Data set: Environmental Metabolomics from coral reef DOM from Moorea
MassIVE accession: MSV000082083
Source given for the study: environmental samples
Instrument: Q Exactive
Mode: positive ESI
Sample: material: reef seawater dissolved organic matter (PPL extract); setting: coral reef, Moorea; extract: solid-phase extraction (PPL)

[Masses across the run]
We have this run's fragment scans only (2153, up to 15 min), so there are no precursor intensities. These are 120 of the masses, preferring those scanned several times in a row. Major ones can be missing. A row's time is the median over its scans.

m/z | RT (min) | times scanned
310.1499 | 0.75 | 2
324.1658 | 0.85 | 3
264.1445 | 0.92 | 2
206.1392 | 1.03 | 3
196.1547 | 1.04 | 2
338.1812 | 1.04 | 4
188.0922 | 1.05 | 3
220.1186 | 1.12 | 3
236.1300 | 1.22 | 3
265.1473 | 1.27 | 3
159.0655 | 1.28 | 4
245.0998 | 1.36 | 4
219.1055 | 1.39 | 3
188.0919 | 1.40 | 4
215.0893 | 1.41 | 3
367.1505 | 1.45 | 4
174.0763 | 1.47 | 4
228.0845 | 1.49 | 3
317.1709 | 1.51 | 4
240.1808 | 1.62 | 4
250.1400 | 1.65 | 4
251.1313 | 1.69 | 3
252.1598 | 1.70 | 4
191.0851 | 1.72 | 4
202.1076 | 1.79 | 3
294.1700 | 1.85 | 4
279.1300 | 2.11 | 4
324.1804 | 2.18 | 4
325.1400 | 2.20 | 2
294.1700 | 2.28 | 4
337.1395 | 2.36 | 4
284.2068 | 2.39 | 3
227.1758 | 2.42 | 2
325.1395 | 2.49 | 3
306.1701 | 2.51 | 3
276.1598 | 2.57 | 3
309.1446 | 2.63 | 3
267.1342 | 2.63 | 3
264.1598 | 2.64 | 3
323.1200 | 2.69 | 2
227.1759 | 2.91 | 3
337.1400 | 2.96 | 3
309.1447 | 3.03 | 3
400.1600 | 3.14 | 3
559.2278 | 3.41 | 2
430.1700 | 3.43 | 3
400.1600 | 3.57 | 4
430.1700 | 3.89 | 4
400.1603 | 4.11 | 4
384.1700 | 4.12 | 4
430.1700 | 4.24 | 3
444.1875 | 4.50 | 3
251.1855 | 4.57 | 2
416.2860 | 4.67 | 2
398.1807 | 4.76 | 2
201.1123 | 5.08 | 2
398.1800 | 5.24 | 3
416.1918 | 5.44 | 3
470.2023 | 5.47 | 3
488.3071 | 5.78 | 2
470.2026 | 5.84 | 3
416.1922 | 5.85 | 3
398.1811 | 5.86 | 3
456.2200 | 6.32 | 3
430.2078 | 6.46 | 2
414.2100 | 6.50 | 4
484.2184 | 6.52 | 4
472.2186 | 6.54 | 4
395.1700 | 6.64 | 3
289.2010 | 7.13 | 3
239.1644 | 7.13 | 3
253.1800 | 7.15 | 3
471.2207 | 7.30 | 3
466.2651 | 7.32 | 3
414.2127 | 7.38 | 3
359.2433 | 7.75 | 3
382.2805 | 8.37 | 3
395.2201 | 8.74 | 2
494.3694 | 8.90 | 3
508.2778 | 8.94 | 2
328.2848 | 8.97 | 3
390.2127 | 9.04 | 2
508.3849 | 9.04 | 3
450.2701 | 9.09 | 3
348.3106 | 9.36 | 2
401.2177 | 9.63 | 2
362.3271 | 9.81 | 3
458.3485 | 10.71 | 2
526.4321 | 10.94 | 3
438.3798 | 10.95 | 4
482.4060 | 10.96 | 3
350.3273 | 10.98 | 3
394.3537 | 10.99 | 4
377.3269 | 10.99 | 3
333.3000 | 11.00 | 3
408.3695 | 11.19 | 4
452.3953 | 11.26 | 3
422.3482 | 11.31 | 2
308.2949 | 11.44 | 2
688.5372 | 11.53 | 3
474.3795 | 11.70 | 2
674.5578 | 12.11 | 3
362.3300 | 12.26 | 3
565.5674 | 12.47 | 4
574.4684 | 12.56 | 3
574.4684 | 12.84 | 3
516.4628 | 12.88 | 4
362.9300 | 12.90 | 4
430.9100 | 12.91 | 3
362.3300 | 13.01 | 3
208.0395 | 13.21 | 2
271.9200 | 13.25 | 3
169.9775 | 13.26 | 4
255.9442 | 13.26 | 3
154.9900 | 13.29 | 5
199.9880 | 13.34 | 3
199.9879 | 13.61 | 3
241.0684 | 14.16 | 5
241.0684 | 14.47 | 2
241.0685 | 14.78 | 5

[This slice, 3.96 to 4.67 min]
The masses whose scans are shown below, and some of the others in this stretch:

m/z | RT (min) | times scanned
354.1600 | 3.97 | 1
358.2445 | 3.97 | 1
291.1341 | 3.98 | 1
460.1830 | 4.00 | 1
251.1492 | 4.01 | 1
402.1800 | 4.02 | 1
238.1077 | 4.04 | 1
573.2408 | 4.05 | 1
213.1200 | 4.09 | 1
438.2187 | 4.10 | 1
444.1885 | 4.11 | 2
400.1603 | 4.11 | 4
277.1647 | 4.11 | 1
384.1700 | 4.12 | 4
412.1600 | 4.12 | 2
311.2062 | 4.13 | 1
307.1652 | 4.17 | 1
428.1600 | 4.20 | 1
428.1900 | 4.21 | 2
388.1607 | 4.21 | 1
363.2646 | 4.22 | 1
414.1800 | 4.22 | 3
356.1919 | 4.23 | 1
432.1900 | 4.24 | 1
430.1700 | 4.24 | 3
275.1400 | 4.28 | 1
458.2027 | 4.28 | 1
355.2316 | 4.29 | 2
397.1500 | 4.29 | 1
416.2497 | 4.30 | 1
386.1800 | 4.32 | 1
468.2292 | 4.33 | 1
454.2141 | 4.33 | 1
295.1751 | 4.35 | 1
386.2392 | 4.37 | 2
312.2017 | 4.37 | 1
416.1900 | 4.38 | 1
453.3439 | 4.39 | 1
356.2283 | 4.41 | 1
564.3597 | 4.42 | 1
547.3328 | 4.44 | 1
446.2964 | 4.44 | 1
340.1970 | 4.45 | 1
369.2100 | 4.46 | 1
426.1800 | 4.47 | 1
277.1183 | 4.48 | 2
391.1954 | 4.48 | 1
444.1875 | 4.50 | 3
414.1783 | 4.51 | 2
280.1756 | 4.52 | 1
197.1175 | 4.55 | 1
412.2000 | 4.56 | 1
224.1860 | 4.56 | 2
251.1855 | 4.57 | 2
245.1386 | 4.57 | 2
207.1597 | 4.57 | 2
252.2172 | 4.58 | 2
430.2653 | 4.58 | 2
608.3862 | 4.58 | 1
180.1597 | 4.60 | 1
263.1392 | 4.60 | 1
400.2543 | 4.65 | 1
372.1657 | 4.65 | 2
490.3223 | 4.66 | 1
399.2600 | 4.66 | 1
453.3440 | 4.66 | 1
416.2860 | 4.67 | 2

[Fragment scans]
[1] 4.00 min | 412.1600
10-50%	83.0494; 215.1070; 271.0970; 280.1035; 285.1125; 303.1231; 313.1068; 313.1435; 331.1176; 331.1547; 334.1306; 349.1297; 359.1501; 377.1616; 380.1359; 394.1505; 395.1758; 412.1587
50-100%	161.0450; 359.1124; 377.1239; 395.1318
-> Ion formula C19H26NO9+; adduct and structure open.
Peak assignments: 412.1587: C19H26NO9+ (precursor); 394.1505: C19H24NO8+; 380.1359: C18H22NO8+; 377.1239: C19H21O8+; 359.1124: C19H19O7+; 349.1297: C18H21O7+; 331.1176: C18H19O6+; 313.1068: C18H17O5+; 303.1231: C17H19O5+; 285.1125: C17H17O4+; 280.1035: C10H18NO8+; 271.0970: C16H15O4+; 215.1070: C14H15O2+; 161.0450: C6H9O5+; 83.0494: C5H7O+

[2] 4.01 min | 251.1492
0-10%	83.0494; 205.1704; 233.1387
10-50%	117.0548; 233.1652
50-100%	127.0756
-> C11H23O6+; most likely C11H22O6 as [M+H]+. No structure assigned.
Peak assignments: 233.1387: C11H21O5+; 127.0756: C7H11O2+; 117.0548: C5H9O3+; 83.0494: C5H7O+
Candidates for C11H22O6 [M+H]+, with the chance of each: 11% O=C(CCCCO)OCCOCCOCCO (in silico); 89% not listed

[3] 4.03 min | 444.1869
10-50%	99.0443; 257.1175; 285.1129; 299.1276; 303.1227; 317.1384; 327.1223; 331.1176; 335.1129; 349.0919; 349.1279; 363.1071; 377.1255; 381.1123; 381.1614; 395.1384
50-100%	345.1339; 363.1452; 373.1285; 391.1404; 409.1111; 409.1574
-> C20H30NO10+; most likely C20H26O10 as [M+NH4]+. No structure assigned.
Peak assignments: 391.1404: C20H23O8+; 373.1285: C20H21O7+; 363.1452: C19H23O7+; 363.1071: C18H19O8+; 349.1279: C18H21O7+; 349.0919: C17H17O8+; 345.1339: C19H21O6+; 335.1129: C17H19O7+; 331.1176: C18H19O6+; 327.1223: C19H19O5+; 317.1384: C18H21O5+; 303.1227: C17H19O5+; 299.1276: C18H19O4+; 285.1129: C17H17O4+; 99.0443: C5H7O2+

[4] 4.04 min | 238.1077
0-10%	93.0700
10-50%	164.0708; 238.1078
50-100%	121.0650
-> C12H16NO4+; most likely C12H15NO4 as [M+H]+. No structure assigned.
Peak assignments: 238.1078: C12H16NO4+ (precursor); 164.0708: C9H10NO2+; 121.0650: C8H9O+; 93.0700: C7H9+
Candidates for C12H15NO4 [M+H]+, with the chance of each: 11% CC(C(=O)O)C(=O)NCCc1ccc(O)cc1; 3% 4-[2-(4-hydroxyphenyl)ethylamino]-4-oxobutanoic acid, O=C(O)CCC(=O)NCCc1ccc(O)cc1; 86% not listed

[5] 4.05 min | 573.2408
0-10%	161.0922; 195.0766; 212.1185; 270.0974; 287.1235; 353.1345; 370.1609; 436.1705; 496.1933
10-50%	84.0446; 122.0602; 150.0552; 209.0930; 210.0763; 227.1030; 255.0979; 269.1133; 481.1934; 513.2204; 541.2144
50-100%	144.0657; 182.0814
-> Ion formula C24H37N4O12+; adduct and structure open. Class: Carboxylic acids and derivatives.
Peak assignments: 541.2144: C23H33N4O11+; 513.2204: C22H33N4O10+; 496.1933: C22H30N3O10+; 481.1934: C21H29N4O9+; 436.1705: C20H26N3O8+; 370.1609: C16H24N3O7+; 353.1345: C16H21N2O7+; 287.1235: C12H19N2O6+; 270.0974: C12H16NO6+; 269.1133: C12H17N2O5+; 255.0979: C11H15N2O5+; 227.1030: C10H15N2O4+; 212.1185: C13H14N3+; 210.0763: C10H12NO4+; 209.0930: C10H13N2O3+; 195.0766: C9H11N2O3+; 182.0814: C9H12NO3+; 161.0922: C6H13N2O3+; 150.0552: C8H8NO2+; 144.0657: C6H10NO3+; 122.0602: C7H8NO+; 84.0446: C4H6NO+

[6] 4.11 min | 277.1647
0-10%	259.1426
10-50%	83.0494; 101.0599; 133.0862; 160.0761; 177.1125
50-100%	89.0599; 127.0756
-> C13H25O6+; most likely C13H24O6 as [M+H]+. No structure assigned.
Peak assignments: 177.1125: C8H17O4+; 133.0862: C6H13O3+; 127.0756: C7H11O2+; 101.0599: C5H9O2+; 89.0599: C4H9O2+; 83.0494: C5H7O+

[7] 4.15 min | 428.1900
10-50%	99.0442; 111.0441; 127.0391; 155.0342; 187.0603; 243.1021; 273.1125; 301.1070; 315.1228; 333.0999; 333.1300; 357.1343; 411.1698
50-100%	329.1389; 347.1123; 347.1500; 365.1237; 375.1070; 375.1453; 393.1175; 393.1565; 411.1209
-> C20H30NO9+; most likely C20H26O9 as [M+NH4]+. No structure assigned.
Peak assignments: 393.1565: C20H25O8+; 375.1453: C20H23O7+; 365.1237: C18H21O8+; 357.1343: C20H21O6+; 347.1500: C19H23O6+; 347.1123: C18H19O7+; 329.1389: C19H21O5+; 315.1228: C18H19O5+; 301.1070: C17H17O5+; 187.0603: C8H11O5+; 155.0342: C7H7O4+; 127.0391: C6H7O3+; 111.0441: C6H7O2+; 99.0442: C5H7O2+

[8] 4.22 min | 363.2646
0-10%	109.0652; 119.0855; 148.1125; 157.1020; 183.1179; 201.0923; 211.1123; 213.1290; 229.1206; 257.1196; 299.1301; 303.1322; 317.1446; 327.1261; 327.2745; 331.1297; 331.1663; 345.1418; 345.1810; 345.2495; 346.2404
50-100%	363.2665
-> Tentative composition C21H35N2O3+.

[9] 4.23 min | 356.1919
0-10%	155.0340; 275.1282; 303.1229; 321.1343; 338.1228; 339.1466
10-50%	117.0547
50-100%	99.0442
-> Tentative composition C14H30NO9+.
Peak assignments: 155.0340: C7H7O4+; 117.0547: C5H9O3+; 99.0442: C5H7O2+

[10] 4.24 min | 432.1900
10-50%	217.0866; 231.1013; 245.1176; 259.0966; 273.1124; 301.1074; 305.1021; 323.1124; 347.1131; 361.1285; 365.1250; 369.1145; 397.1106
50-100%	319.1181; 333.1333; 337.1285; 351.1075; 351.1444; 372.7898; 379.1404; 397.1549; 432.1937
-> Reads as metal adduct ion.

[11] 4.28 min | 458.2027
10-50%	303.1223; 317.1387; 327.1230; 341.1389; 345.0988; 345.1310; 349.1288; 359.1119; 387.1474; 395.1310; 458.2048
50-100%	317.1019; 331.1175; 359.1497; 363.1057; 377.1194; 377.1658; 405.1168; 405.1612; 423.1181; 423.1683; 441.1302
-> Ion formula C21H32NO10+; adduct and structure open. This ion alone may not settle the call.

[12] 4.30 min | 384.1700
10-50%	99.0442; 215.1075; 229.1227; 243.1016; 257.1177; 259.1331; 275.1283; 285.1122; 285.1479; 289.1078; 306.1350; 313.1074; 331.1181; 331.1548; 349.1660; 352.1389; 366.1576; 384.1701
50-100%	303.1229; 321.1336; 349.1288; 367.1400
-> Reads as metal adduct ion.

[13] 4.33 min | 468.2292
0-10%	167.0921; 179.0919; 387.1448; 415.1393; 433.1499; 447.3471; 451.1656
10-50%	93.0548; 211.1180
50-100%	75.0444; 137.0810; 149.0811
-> Small ions: 149.0811 C6H13O4+, 137.0810 C5H13O4+, 93.0548 C3H9O3+, 75.0444 C3H7O2+. Tentative formulas, best first: C20H40NO7P2+, score 0.12. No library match.

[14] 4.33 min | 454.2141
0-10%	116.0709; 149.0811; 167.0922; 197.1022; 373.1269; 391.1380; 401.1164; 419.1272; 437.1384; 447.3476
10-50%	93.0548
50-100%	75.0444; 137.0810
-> Tentative composition C15H36NO14+.
Peak assignments: 197.1022: C7H17O6+; 167.0922: C6H15O5+; 149.0811: C6H13O4+; 137.0810: C5H13O4+; 93.0548: C3H9O3+; 75.0444: C3H7O2+

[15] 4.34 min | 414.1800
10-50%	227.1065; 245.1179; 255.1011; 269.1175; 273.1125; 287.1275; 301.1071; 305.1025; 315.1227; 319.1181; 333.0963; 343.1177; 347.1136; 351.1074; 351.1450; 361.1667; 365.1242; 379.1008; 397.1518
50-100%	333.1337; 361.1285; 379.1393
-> Reads as metal adduct ion.

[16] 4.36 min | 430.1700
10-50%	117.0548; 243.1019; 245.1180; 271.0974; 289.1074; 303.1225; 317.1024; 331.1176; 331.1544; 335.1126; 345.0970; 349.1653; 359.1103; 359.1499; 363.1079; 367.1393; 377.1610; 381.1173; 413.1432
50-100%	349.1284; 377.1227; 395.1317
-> C19H28NO10+; most likely C19H24O10 as [M+NH4]+. No structure assigned.
Peak assignments: 413.1432: C19H25O10+; 381.1173: C18H21O9+; 377.1227: C19H21O8+; 367.1393: C18H23O8+; 363.1079: C18H19O8+; 349.1284: C18H21O7+; 345.0970: C18H17O7+; 335.1126: C17H19O7+; 331.1176: C18H19O6+; 317.1024: C17H17O6+; 303.1225: C17H19O5+; 289.1074: C16H17O5+; 271.0974: C16H15O4+; 245.1180: C15H17O3+; 117.0548: C5H9O3+

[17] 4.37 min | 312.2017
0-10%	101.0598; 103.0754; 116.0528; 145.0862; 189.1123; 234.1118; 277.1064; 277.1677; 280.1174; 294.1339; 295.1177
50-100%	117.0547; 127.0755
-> C13H30NO7+; most likely C13H26O7 as [M+NH4]+. No structure assigned. A better scan would help confirm this.
Peak assignments: 145.0862: C7H13O3+; 127.0755: C7H11O2+; 117.0547: C5H9O3+; 103.0754: C5H11O2+; 101.0598: C5H9O2+

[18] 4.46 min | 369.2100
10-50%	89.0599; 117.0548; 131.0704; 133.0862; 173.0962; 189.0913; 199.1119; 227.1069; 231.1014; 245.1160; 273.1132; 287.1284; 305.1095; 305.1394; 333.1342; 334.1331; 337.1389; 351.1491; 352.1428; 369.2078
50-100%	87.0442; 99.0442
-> Small ions: 133.0862 C6H13O3+, 131.0704 C6H11O3+, 117.0548 C5H9O3+, 99.0442 C5H7O2+, 89.0599 C4H9O2+, 87.0442 C4H7O2+. Possible markers: 133.0862 (polyethylene glycol unit), 89.0599 (polyethylene glycol unit). Tentative formulas, best first: C20H33O4S+, score 0.12. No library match.

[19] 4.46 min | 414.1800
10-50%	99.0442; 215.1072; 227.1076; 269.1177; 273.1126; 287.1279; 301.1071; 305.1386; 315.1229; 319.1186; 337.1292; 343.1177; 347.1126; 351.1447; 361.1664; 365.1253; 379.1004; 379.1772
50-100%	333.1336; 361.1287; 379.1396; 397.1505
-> Reads as metal adduct ion.

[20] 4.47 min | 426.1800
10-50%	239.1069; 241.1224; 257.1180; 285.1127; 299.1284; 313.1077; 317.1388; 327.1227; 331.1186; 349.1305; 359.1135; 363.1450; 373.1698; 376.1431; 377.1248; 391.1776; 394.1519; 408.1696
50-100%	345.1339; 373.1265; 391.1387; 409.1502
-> Precursor loses H2O to 408.1696. Formula: undetermined. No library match.

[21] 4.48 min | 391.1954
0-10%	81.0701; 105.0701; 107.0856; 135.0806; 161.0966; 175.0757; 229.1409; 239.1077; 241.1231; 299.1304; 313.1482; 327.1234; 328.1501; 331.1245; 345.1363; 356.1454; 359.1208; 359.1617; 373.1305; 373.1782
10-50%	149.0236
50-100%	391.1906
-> Precursor loses C6H6 to 313.1482. Small ions: 135.0806 C9H11O+, 107.0856 C8H11+, 105.0701 C8H9+, 81.0701 C6H9+. Formula: undetermined. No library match.

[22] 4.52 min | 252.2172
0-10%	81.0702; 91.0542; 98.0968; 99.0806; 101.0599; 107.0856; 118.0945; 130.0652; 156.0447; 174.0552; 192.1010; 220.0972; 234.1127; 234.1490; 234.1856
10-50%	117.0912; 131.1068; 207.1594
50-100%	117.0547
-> Tentative composition C12H30NO4+.
Peak assignments: 207.1594: C10H23O4+; 131.1068: C7H15O2+; 117.0912: C6H13O2+; 117.0547: C5H9O3+; 107.0856: C8H11+; 101.0599: C5H9O2+; 99.0806: C6H11O+; 98.0968: C6H12N+; 91.0542: C7H7+; 81.0702: C6H9+

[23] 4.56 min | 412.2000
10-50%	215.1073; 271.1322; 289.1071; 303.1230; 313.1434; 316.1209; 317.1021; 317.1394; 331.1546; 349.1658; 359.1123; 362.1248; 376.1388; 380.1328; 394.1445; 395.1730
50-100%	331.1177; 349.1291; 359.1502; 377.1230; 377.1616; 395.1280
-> Precursor loses NH3 to 395.1730. Formula: undetermined. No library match.

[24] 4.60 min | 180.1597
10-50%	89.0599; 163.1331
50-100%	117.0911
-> Tentatively Diethylene glycol diethyl ether, CCOCCOCCOCC (C8H18O3, [M+NH4]+).
Peak assignments: 163.1331: C8H19O3+; 117.0911: C6H13O2+; 89.0599: C4H9O2+
Candidates for C8H18O3 [M+NH4]+, with the chance of each: 54% Diethylene glycol diethyl ether, CCOCCOCCOCC; 11% 2,2-diethoxy-1-methoxypropane, CCOC(C)(COC)OCC; 3% 1,1,2-triethoxyethane, CCOCC(OCC)OCC; 3% 1,1-diethoxy-2-methoxypropane, CCOC(OCC)C(C)OC; 29% not listed

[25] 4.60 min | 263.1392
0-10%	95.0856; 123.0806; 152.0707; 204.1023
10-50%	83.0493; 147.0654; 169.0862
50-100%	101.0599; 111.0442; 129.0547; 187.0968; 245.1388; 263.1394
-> Tentative composition C14H19N2O3+. This ion alone may not settle the call.
Peak assignments: 263.1394: C14H19N2O3+ (precursor); 204.1023: C12H14NO2+; 169.0862: C9H13O3+; 152.0707: C8H10NO2+; 129.0547: C6H9O3+; 123.0806: C8H11O+; 111.0442: C6H7O2+; 101.0599: C5H9O2+; 95.0856: C7H11+; 83.0493: C5H7O+

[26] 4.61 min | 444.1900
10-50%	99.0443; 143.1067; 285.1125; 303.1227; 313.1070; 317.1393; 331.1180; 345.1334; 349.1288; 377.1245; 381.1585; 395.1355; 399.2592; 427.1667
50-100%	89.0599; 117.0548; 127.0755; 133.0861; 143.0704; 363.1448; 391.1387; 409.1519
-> Precursor loses H2O + NH3 to 409.1519. Tentative formulas, best first: C19H31N3O7P+, score 0.67; C20H31ClN3O6+, score 0.09. The first would be C19H30N3O7P as [M+H]+. Assuming C19H31N3O7P+: fragments: 409.1519 C19H26N2O6P+, 381.1585 C18H26N2O5P+, 285.1125 C17H17O4+, 143.1067 C8H15O2+, 143.0704 C7H11O3+, 133.0861 C6H13O3+, 127.0755 C7H11O2+, 117.0548 C5H9O3+, 99.0443 C5H7O2+, 89.0599 C4H9O2+. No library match.

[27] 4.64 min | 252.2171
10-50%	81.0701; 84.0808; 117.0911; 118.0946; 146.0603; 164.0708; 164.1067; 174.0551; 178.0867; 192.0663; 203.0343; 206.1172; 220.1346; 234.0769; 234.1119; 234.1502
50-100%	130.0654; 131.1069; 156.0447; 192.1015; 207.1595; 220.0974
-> C12H30NO4+; most likely C12H26O4 as [M+NH4]+. No structure assigned.

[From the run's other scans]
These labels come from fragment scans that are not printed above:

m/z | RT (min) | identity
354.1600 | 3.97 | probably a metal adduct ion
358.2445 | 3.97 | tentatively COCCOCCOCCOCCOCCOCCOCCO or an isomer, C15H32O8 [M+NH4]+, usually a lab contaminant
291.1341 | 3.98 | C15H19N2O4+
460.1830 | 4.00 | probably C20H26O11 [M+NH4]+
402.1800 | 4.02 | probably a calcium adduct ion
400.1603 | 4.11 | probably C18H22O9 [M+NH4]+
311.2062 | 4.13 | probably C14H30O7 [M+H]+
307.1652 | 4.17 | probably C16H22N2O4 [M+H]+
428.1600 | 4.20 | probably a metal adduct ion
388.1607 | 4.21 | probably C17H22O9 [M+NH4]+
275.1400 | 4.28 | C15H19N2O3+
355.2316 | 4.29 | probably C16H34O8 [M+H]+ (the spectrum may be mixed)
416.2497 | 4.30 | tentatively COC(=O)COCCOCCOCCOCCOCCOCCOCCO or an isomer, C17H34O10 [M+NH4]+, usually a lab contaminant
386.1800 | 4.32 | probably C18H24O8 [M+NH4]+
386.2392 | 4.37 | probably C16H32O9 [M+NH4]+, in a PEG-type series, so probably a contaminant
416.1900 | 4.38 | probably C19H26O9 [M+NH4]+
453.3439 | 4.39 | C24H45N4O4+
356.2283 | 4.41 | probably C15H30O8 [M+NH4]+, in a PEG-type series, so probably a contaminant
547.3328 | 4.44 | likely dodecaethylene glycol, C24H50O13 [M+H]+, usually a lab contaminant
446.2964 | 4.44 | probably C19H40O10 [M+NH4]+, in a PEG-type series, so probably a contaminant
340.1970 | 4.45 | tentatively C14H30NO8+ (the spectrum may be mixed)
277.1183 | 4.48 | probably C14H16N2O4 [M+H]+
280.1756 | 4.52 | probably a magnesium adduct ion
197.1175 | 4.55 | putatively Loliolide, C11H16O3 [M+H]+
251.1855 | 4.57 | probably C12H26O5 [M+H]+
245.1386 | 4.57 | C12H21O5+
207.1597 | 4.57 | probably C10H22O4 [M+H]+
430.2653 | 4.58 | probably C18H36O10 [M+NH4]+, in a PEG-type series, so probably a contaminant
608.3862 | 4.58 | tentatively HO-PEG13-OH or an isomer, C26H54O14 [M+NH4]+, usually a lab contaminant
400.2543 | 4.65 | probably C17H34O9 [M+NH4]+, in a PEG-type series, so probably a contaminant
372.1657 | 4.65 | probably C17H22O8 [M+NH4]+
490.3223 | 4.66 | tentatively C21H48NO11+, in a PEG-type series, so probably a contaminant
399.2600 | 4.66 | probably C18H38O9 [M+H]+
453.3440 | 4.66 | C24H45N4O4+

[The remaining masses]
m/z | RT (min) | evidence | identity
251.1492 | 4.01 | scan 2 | probably C11H22O6 [M+H]+
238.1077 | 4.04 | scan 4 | probably C12H15NO4 [M+H]+
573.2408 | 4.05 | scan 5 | C24H37N4O12+
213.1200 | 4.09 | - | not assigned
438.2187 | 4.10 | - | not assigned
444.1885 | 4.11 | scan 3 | probably C20H26O10 [M+NH4]+
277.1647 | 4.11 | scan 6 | probably C13H24O6 [M+H]+
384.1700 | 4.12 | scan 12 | probably a metal adduct ion
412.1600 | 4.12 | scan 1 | C19H26NO9+
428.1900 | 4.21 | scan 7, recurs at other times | probably C20H26O9 [M+NH4]+ (perhaps background, or a peak's tail)
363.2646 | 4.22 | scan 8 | tentatively C21H35N2O3+
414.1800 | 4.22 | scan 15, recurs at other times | probably a metal adduct ion (perhaps background, or a peak's tail)
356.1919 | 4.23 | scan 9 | tentatively C14H30NO9+
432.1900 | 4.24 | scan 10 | probably a metal adduct ion
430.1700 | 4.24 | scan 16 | probably C19H24O10 [M+NH4]+
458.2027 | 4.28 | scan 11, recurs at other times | probably C21H32NO10+ (perhaps background, or a peak's tail)
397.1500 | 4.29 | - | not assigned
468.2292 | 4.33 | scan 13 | not assigned
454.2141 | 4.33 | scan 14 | tentatively C15H36NO14+
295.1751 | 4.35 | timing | probably [M+H]+ of the molecule that gives 312.2017 (C13H26O7), in a PEG-type series, so probably a contaminant
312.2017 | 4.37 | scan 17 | probably C13H26O7 [M+NH4]+, in a PEG-type series, so probably a contaminant
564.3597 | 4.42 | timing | probably [M+NH4]+ of the molecule that gives 547.3328 (likely dodecaethylene glycol), usually a lab contaminant
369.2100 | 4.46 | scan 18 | not assigned
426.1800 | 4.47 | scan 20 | not assigned
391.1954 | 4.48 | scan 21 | not assigned
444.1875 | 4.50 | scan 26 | not assigned
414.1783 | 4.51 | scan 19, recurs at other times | probably a metal adduct ion (perhaps background, or a peak's tail)
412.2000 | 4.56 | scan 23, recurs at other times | not assigned (perhaps background, or a peak's tail)
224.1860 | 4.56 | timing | probably [M+NH4]+ of the molecule that gives 207.1597 (C10H22O4)
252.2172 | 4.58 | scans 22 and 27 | probably C12H26O4 [M+NH4]+
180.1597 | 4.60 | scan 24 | tentatively Diethylene glycol diethyl ether, C8H18O3 [M+NH4]+, usually a lab contaminant
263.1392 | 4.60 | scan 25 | tentatively C14H19N2O3+
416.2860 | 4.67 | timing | probably [M+NH4]+ of the molecule that gives 399.2600 (C18H38O9)

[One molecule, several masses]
- At 4.37 min, 2 masses probably come from one molecule, C13H26O7, in a PEG-type series, so probably a contaminant: 312.2017 [M+NH4]+ and 295.1751 [M+H]+.
- At 4.44 min, 2 masses probably come from one molecule, likely dodecaethylene glycol (C24H50O13), usually a lab contaminant: 547.3328 [M+H]+ and 564.3597 [M+NH4]+.
- At 4.57 min, 2 masses probably come from one molecule, C10H22O4: 207.1597 [M+H]+ and 224.1860 [M+NH4]+.
- At 4.66 min, 2 masses probably come from one molecule, C18H38O9: 399.2600 [M+H]+ and 416.2860 [M+NH4]+.